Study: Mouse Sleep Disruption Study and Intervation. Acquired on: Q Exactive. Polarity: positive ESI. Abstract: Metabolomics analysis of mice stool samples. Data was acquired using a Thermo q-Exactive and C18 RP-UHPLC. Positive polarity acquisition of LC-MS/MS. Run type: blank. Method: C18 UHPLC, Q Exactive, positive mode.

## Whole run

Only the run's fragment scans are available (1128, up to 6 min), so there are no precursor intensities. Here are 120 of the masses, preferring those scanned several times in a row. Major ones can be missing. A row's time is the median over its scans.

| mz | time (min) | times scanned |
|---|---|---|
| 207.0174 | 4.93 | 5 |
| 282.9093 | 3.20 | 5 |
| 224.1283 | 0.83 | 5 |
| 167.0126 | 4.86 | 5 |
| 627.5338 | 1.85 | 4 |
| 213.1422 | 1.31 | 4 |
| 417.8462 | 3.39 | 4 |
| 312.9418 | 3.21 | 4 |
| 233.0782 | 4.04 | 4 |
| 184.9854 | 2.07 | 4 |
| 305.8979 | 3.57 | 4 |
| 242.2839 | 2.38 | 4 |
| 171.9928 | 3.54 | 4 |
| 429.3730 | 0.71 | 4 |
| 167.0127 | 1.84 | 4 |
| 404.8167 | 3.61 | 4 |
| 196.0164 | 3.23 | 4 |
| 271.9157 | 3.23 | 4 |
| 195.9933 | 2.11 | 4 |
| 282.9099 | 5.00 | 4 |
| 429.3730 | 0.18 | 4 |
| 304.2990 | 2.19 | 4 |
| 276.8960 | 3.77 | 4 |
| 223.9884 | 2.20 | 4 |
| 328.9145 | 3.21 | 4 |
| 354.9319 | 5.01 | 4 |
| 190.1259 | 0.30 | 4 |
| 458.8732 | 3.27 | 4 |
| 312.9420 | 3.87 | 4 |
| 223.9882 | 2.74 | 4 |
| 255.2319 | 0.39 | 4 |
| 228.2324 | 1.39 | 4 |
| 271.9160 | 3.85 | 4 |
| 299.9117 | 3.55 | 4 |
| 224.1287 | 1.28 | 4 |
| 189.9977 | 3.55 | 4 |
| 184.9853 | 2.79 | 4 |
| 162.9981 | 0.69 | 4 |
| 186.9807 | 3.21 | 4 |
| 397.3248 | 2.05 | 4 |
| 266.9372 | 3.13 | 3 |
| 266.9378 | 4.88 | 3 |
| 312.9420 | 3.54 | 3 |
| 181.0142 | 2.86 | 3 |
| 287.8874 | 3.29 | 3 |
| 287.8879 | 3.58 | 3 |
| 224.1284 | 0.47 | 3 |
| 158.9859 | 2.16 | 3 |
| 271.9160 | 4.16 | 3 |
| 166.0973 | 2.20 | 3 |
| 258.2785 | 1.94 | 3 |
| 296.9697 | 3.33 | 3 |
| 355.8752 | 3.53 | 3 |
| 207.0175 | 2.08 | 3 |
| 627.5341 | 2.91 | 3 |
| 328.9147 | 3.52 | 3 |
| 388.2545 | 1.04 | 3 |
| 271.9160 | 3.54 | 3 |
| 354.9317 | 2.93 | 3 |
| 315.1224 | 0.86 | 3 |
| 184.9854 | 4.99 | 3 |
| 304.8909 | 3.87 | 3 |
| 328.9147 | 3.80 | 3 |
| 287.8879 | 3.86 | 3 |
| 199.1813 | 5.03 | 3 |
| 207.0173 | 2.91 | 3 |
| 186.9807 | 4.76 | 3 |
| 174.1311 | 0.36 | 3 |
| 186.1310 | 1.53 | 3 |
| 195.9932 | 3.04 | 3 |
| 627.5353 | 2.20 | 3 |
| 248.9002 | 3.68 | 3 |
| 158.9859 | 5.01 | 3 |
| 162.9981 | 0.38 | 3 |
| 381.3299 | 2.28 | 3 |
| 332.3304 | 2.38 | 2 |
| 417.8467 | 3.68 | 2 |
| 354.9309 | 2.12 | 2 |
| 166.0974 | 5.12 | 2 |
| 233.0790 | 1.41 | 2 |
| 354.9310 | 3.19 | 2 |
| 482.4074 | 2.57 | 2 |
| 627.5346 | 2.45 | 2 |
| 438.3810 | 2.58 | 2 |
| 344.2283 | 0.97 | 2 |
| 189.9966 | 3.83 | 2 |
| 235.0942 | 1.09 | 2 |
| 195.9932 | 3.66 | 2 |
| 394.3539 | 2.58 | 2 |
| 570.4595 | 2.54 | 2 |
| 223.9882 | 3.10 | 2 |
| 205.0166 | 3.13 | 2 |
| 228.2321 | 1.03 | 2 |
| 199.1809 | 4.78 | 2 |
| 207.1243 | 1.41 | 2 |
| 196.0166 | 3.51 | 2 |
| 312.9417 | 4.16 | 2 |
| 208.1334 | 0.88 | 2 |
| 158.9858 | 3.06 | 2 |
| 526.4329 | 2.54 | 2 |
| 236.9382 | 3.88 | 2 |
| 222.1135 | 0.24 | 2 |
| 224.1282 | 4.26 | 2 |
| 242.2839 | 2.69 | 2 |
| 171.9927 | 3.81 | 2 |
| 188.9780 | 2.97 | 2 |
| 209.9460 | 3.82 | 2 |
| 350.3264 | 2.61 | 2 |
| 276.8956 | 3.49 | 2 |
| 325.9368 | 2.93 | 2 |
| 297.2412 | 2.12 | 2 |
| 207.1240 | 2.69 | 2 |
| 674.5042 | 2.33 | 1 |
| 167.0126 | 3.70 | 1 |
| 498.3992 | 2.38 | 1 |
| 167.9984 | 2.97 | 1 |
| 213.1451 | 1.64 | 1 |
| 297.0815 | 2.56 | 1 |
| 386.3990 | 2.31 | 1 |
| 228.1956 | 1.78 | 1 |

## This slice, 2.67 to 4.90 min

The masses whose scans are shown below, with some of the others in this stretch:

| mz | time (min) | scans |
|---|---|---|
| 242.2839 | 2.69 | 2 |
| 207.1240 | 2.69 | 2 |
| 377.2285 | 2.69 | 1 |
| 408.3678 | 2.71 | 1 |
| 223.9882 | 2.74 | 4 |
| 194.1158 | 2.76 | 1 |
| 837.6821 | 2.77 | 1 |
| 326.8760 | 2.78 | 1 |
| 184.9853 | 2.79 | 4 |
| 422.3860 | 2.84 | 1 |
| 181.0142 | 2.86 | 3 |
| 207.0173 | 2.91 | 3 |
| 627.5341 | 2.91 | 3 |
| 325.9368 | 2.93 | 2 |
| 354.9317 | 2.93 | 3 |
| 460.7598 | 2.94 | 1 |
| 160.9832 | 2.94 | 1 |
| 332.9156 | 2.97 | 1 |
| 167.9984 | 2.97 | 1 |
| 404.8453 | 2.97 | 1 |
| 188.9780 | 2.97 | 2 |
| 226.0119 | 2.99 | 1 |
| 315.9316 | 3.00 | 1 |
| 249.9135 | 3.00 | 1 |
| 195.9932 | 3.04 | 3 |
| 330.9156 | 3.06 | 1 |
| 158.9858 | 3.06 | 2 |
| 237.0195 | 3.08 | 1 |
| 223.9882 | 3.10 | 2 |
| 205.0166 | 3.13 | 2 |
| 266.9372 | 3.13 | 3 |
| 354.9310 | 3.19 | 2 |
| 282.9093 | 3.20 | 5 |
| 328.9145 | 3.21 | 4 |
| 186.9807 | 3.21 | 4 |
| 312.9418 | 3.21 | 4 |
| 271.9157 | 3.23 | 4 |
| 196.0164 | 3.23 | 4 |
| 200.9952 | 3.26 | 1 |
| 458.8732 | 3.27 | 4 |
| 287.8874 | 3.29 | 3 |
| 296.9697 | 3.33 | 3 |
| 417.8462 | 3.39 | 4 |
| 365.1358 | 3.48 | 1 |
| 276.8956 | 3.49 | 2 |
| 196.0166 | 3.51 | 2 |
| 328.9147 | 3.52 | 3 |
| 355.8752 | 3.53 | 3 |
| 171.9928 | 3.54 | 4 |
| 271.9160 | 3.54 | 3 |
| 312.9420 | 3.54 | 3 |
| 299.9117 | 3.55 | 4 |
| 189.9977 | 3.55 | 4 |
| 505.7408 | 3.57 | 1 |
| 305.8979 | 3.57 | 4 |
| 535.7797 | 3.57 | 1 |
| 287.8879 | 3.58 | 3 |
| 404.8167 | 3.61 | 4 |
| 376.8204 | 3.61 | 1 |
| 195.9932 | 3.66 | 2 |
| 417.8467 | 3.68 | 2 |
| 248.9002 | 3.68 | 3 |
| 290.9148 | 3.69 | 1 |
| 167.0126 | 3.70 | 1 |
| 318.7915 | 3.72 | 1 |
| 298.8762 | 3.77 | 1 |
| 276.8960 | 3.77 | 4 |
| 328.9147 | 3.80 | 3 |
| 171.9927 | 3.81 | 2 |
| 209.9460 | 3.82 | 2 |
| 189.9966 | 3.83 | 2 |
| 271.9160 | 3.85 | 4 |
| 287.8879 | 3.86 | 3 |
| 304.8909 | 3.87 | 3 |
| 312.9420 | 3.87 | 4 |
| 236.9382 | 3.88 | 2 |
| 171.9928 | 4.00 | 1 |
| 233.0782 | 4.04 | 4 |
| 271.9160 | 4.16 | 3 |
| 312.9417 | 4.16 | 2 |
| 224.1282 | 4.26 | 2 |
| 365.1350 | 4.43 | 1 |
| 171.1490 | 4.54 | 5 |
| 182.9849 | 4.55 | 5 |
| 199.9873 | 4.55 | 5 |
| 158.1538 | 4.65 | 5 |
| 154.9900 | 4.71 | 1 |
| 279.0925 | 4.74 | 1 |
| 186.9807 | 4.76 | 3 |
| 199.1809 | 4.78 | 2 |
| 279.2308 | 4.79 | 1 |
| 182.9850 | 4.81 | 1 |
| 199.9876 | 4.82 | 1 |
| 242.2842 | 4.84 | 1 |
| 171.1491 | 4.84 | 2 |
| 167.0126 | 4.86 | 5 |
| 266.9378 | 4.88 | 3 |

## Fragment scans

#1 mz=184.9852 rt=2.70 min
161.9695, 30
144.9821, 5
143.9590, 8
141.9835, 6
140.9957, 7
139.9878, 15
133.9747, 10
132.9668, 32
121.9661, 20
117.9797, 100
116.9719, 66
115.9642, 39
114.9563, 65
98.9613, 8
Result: Reads as inorganic or metal-containing ion.

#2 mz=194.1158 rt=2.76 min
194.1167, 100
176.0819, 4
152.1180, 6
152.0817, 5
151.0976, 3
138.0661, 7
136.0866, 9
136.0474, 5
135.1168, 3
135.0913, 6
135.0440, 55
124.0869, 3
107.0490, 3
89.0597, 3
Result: No confident formula. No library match.

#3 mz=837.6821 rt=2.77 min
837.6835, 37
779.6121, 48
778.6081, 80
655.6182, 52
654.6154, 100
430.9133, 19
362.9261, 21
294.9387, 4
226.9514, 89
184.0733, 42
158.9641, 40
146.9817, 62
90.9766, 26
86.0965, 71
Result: Likely the lipid SM 42:1;O2 (C47H95N2O6P, [M+Na]+). A better scan would help confirm this.
Fragment ions:
- m/z 86.0965 C5H12N+
- m/z 146.9817 C2H5NaO4P+
- m/z 778.6081 C44H86NNaO6P+ loss of C3H9N
- m/z 837.6835 C47H95N2NaO6P+ precursor

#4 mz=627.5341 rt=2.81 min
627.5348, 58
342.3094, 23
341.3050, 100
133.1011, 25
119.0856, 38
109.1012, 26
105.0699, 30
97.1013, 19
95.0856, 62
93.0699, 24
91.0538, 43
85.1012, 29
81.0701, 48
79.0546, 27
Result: Tentative composition C41H71O4+.
Fragment ions:
- m/z 79.0546 C6H7+
- m/z 81.0701 C6H9+
- m/z 85.1012 C6H13+
- m/z 91.0538 C7H7+
- m/z 93.0699 C7H9+
- m/z 95.0856 C7H11+
- m/z 97.1013 C7H13+
- m/z 105.0699 C8H9+
- m/z 109.1012 C8H13+
- m/z 119.0856 C9H11+
- m/z 133.1011 C10H13+
- m/z 341.3050 C21H41O3+
- m/z 627.5348 C41H71O4+ precursor

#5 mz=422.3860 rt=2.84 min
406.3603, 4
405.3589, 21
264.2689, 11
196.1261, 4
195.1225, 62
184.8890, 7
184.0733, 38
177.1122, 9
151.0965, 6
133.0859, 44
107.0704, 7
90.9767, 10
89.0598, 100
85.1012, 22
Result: Neutral losses: NH3 to 405.3589. No confident formula. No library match.

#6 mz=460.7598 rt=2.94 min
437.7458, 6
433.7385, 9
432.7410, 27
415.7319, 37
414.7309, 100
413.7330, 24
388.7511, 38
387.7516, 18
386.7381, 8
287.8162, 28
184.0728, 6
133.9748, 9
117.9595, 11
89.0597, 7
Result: No confident formula. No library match.

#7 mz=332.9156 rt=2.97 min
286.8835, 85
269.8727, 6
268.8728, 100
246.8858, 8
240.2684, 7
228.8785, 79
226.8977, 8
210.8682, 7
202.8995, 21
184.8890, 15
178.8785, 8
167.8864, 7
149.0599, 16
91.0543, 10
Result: Reads as inorganic or metal-containing ion.

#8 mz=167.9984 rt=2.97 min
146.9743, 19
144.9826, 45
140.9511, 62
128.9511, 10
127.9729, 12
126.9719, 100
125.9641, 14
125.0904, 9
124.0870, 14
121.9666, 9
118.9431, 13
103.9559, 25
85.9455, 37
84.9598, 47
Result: Reads as inorganic or metal-containing ion.

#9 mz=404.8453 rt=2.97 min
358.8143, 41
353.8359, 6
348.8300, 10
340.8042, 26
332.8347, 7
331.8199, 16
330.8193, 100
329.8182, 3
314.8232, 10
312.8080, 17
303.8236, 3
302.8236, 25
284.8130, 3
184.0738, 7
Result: Reads as inorganic or metal-containing ion.

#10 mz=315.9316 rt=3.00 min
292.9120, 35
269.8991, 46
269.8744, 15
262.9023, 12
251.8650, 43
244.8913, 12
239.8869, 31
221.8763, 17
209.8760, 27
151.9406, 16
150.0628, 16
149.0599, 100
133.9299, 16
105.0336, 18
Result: Reads as inorganic or metal-containing ion.

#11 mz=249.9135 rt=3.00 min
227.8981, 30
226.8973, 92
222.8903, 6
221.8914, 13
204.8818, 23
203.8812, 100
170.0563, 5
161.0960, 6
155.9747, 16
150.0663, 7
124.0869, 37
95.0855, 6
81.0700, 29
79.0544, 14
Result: Reads as inorganic or metal-containing ion.

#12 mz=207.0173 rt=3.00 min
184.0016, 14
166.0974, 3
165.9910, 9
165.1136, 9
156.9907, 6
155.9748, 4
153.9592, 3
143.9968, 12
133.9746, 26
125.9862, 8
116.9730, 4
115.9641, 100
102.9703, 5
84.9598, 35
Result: Reads as inorganic or metal-containing ion.

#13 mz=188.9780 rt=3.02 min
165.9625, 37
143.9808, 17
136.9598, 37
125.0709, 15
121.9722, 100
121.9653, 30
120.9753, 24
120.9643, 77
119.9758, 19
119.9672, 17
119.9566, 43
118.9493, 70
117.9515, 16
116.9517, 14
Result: Reads as inorganic or metal-containing ion.

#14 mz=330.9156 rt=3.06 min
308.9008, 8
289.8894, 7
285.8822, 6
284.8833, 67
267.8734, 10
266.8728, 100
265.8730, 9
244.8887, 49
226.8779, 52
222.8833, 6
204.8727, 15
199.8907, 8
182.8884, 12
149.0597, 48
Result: Reads as inorganic or metal-containing ion.

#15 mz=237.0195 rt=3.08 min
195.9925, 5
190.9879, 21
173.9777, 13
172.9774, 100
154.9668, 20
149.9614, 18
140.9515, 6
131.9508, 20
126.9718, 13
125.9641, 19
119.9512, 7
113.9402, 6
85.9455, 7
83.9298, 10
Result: Reads as inorganic or metal-containing ion.

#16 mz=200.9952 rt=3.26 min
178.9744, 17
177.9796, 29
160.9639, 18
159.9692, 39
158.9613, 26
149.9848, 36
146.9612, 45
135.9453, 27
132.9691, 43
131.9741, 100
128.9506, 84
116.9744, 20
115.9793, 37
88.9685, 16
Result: Reads as inorganic or metal-containing ion.

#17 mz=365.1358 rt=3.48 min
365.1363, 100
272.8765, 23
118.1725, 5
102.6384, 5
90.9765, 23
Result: Tentative composition C20H22NaO5+. This ion alone may not settle the call.

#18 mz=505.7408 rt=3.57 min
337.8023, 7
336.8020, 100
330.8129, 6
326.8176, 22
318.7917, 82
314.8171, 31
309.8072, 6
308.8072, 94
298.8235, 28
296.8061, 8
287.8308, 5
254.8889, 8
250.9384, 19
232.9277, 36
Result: Reads as inorganic or metal-containing ion.

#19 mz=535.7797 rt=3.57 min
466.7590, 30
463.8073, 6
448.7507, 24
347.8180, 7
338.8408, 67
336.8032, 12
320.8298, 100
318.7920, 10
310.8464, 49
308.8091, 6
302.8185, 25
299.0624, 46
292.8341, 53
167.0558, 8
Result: Reads as inorganic or metal-containing ion.

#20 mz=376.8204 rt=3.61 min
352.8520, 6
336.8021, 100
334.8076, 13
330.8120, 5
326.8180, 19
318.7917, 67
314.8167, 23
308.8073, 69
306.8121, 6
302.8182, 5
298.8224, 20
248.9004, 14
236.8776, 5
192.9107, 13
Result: Reads as inorganic or metal-containing ion.

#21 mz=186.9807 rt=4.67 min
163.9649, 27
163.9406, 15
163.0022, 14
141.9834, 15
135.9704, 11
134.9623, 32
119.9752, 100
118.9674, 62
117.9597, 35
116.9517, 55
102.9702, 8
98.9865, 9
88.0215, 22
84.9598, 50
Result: Reads as inorganic or metal-containing ion.

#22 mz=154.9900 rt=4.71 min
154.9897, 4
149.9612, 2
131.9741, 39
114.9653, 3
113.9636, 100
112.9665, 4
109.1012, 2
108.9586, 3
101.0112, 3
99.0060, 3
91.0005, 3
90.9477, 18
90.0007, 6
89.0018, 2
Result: Reads as inorganic or metal-containing ion.

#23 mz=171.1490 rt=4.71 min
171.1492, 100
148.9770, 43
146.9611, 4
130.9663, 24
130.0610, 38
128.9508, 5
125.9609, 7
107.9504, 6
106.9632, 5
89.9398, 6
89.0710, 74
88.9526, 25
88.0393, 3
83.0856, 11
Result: C9H19N2O+; most likely C9H18N2O as [M+H]+. No structure assigned.

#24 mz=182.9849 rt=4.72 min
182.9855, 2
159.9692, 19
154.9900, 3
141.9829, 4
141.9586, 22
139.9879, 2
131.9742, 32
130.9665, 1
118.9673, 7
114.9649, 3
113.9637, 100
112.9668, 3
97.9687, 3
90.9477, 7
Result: Reads as inorganic or metal-containing ion.

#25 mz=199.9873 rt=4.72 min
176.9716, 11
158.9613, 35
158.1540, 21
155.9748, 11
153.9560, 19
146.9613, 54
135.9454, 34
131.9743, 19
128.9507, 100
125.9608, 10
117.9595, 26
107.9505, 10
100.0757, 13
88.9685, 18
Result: Reads as inorganic or metal-containing ion.

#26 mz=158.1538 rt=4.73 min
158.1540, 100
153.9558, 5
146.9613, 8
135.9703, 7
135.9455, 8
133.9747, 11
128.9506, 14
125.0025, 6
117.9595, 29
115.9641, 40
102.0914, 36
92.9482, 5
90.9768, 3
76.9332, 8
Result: Ion formula C9H20NO+; adduct and structure open. A better scan would help confirm this.

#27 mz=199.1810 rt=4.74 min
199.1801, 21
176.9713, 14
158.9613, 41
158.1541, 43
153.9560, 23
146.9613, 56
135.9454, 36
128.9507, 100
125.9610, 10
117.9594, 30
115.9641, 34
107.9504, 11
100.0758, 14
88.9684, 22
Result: Tentative composition C11H23N2O+. A better scan would help confirm this. Some main peaks are unassigned, so the spectrum may be mixed.

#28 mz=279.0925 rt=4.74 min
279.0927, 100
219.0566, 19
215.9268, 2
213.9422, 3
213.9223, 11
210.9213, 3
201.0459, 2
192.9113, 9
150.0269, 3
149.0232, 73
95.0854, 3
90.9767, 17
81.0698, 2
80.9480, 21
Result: Tentative composition C18H16OP+. Some main peaks are unassigned, so the spectrum may be mixed.

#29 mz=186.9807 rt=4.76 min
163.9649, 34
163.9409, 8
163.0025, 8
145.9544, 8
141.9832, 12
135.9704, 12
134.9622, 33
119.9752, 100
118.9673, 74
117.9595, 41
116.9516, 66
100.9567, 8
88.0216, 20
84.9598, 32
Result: Reads as inorganic or metal-containing ion.

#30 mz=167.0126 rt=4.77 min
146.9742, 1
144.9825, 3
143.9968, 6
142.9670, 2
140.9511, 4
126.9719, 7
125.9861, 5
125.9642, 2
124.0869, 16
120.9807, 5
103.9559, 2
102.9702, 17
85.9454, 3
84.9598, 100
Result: Probably not a sample metabolite as such: calcium adduct ion, CaC5H7N2O2+.

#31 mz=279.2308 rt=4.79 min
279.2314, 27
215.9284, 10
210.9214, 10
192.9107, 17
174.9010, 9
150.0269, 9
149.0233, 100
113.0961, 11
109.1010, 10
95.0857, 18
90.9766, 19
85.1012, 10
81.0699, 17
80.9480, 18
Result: Ion formula C18H31O2+; adduct and structure open. A better scan would help confirm this. Some main peaks are unassigned, so the spectrum may be mixed.

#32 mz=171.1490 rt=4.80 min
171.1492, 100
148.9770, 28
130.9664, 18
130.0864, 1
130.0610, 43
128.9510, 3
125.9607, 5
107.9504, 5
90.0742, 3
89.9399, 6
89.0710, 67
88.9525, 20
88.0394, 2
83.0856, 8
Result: C9H19N2O+; most likely C9H18N2O as [M+H]+. No structure assigned.

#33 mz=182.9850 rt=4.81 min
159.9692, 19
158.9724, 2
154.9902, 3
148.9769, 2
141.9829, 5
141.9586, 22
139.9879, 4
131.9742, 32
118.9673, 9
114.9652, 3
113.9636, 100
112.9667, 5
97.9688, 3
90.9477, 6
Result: Reads as inorganic or metal-containing ion.

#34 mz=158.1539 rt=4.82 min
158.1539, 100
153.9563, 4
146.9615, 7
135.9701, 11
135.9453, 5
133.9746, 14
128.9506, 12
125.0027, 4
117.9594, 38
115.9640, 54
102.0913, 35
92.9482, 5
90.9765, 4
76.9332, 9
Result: Ion formula C9H20NO+; adduct and structure open. A better scan would help confirm this.

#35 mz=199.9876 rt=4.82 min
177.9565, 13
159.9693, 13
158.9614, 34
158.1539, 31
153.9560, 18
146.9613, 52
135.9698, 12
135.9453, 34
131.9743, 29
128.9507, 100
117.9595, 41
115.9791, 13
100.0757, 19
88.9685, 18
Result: Reads as inorganic or metal-containing ion.

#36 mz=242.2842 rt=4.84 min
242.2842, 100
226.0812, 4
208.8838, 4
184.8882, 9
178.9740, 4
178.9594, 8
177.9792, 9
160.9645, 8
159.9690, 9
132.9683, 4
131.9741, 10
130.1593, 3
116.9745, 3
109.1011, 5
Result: Tentative composition C16H36N+.

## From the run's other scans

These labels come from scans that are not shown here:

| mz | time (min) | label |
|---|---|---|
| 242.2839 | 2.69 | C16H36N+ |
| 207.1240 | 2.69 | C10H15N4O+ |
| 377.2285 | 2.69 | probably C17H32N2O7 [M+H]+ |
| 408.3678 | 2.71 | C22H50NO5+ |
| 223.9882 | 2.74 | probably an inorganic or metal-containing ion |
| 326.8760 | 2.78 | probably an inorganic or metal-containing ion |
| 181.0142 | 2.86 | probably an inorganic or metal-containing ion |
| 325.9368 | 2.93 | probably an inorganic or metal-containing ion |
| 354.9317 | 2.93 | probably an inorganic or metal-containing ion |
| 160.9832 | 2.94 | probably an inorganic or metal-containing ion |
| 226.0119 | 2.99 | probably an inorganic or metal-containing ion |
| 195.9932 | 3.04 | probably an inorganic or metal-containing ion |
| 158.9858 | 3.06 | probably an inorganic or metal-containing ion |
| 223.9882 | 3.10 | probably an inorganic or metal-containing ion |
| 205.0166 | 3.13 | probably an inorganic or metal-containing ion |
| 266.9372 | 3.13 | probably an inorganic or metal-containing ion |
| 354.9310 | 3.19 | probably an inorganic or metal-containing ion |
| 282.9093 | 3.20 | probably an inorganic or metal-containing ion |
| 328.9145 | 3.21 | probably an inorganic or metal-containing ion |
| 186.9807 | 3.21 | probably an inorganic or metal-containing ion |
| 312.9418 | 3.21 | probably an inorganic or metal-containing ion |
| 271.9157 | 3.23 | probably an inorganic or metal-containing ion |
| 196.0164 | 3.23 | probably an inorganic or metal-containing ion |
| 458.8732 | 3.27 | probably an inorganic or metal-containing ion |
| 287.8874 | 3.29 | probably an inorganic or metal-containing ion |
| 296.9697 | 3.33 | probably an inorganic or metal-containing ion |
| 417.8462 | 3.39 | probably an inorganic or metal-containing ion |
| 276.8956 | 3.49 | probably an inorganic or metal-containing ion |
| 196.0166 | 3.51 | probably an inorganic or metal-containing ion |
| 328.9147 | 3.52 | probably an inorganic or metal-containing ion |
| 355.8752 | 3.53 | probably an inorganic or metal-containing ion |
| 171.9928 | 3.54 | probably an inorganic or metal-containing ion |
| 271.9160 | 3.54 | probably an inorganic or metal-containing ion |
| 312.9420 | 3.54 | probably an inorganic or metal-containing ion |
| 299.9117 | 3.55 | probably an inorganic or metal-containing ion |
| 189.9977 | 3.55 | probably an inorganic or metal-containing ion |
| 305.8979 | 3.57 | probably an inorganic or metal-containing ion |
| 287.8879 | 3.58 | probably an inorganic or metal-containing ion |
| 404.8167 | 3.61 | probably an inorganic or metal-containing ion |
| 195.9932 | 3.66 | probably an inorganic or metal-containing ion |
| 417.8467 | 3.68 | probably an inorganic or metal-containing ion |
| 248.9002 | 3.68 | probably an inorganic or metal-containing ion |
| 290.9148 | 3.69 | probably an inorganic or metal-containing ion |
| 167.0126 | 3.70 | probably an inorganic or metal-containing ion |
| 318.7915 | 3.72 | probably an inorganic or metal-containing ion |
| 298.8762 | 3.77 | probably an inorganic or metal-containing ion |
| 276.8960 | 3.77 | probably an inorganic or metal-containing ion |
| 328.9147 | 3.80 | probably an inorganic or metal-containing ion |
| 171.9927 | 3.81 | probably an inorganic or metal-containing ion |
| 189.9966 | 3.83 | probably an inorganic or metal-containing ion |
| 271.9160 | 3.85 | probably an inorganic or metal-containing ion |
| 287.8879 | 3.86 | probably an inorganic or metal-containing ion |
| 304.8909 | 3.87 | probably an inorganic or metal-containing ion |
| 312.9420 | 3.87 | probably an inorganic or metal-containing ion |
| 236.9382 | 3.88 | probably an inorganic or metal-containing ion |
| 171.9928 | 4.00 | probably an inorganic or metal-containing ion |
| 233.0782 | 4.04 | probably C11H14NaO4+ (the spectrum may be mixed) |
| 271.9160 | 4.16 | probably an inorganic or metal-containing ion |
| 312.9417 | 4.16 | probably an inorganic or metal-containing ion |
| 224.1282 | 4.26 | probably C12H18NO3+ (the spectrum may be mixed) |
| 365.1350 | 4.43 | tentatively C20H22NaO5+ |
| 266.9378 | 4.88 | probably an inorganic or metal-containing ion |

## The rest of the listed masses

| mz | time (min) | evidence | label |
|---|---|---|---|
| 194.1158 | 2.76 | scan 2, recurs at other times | unlabelled (perhaps background, or a peak's tail) |
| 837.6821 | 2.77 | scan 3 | likely SM 42:1;O2, C47H95N2O6P [M+Na]+ |
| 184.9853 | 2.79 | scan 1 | probably an inorganic or metal-containing ion |
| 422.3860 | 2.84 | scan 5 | unlabelled |
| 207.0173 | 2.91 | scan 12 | probably an inorganic or metal-containing ion |
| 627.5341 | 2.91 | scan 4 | tentatively C41H71O4+ |
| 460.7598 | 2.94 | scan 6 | unlabelled |
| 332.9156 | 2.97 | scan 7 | probably an inorganic or metal-containing ion |
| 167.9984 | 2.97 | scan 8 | probably an inorganic or metal-containing ion |
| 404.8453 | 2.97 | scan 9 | probably an inorganic or metal-containing ion |
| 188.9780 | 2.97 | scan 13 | probably an inorganic or metal-containing ion |
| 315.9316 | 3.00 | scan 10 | probably an inorganic or metal-containing ion |
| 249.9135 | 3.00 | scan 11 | probably an inorganic or metal-containing ion |
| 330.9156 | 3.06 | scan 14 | probably an inorganic or metal-containing ion |
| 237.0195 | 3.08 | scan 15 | probably an inorganic or metal-containing ion |
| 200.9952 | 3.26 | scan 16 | probably an inorganic or metal-containing ion |
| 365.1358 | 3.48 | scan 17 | tentatively C20H22NaO5+ |
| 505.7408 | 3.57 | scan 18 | probably an inorganic or metal-containing ion |
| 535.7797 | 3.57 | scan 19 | probably an inorganic or metal-containing ion |
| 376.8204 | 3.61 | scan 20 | probably an inorganic or metal-containing ion |
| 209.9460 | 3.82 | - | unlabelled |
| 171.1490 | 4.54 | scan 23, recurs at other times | probably C9H18N2O [M+H]+ (perhaps background, or a peak's tail) |
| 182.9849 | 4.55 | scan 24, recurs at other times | probably an inorganic or metal-containing ion (perhaps background, or a peak's tail) |
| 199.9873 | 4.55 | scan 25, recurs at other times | probably an inorganic or metal-containing ion (perhaps background, or a peak's tail) |
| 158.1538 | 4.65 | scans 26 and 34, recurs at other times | probably C9H20NO+ (perhaps background, or a peak's tail) |
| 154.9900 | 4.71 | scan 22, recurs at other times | probably an inorganic or metal-containing ion (perhaps background, or a peak's tail) |
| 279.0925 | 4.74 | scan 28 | tentatively C18H16OP+ (the spectrum may be mixed) |
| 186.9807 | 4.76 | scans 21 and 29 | probably an inorganic or metal-containing ion |
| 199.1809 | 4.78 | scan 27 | tentatively C11H23N2O+ (the spectrum may be mixed) |
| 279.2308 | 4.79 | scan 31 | probably C18H31O2+ (the spectrum may be mixed) |
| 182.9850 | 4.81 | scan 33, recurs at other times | probably an inorganic or metal-containing ion (perhaps background, or a peak's tail) |
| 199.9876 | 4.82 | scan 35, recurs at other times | probably an inorganic or metal-containing ion (perhaps background, or a peak's tail) |
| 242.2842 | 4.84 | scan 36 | tentatively C16H36N+ |
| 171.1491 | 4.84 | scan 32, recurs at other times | probably C9H18N2O [M+H]+ (perhaps background, or a peak's tail) |
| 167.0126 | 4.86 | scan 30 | probably a calcium adduct ion |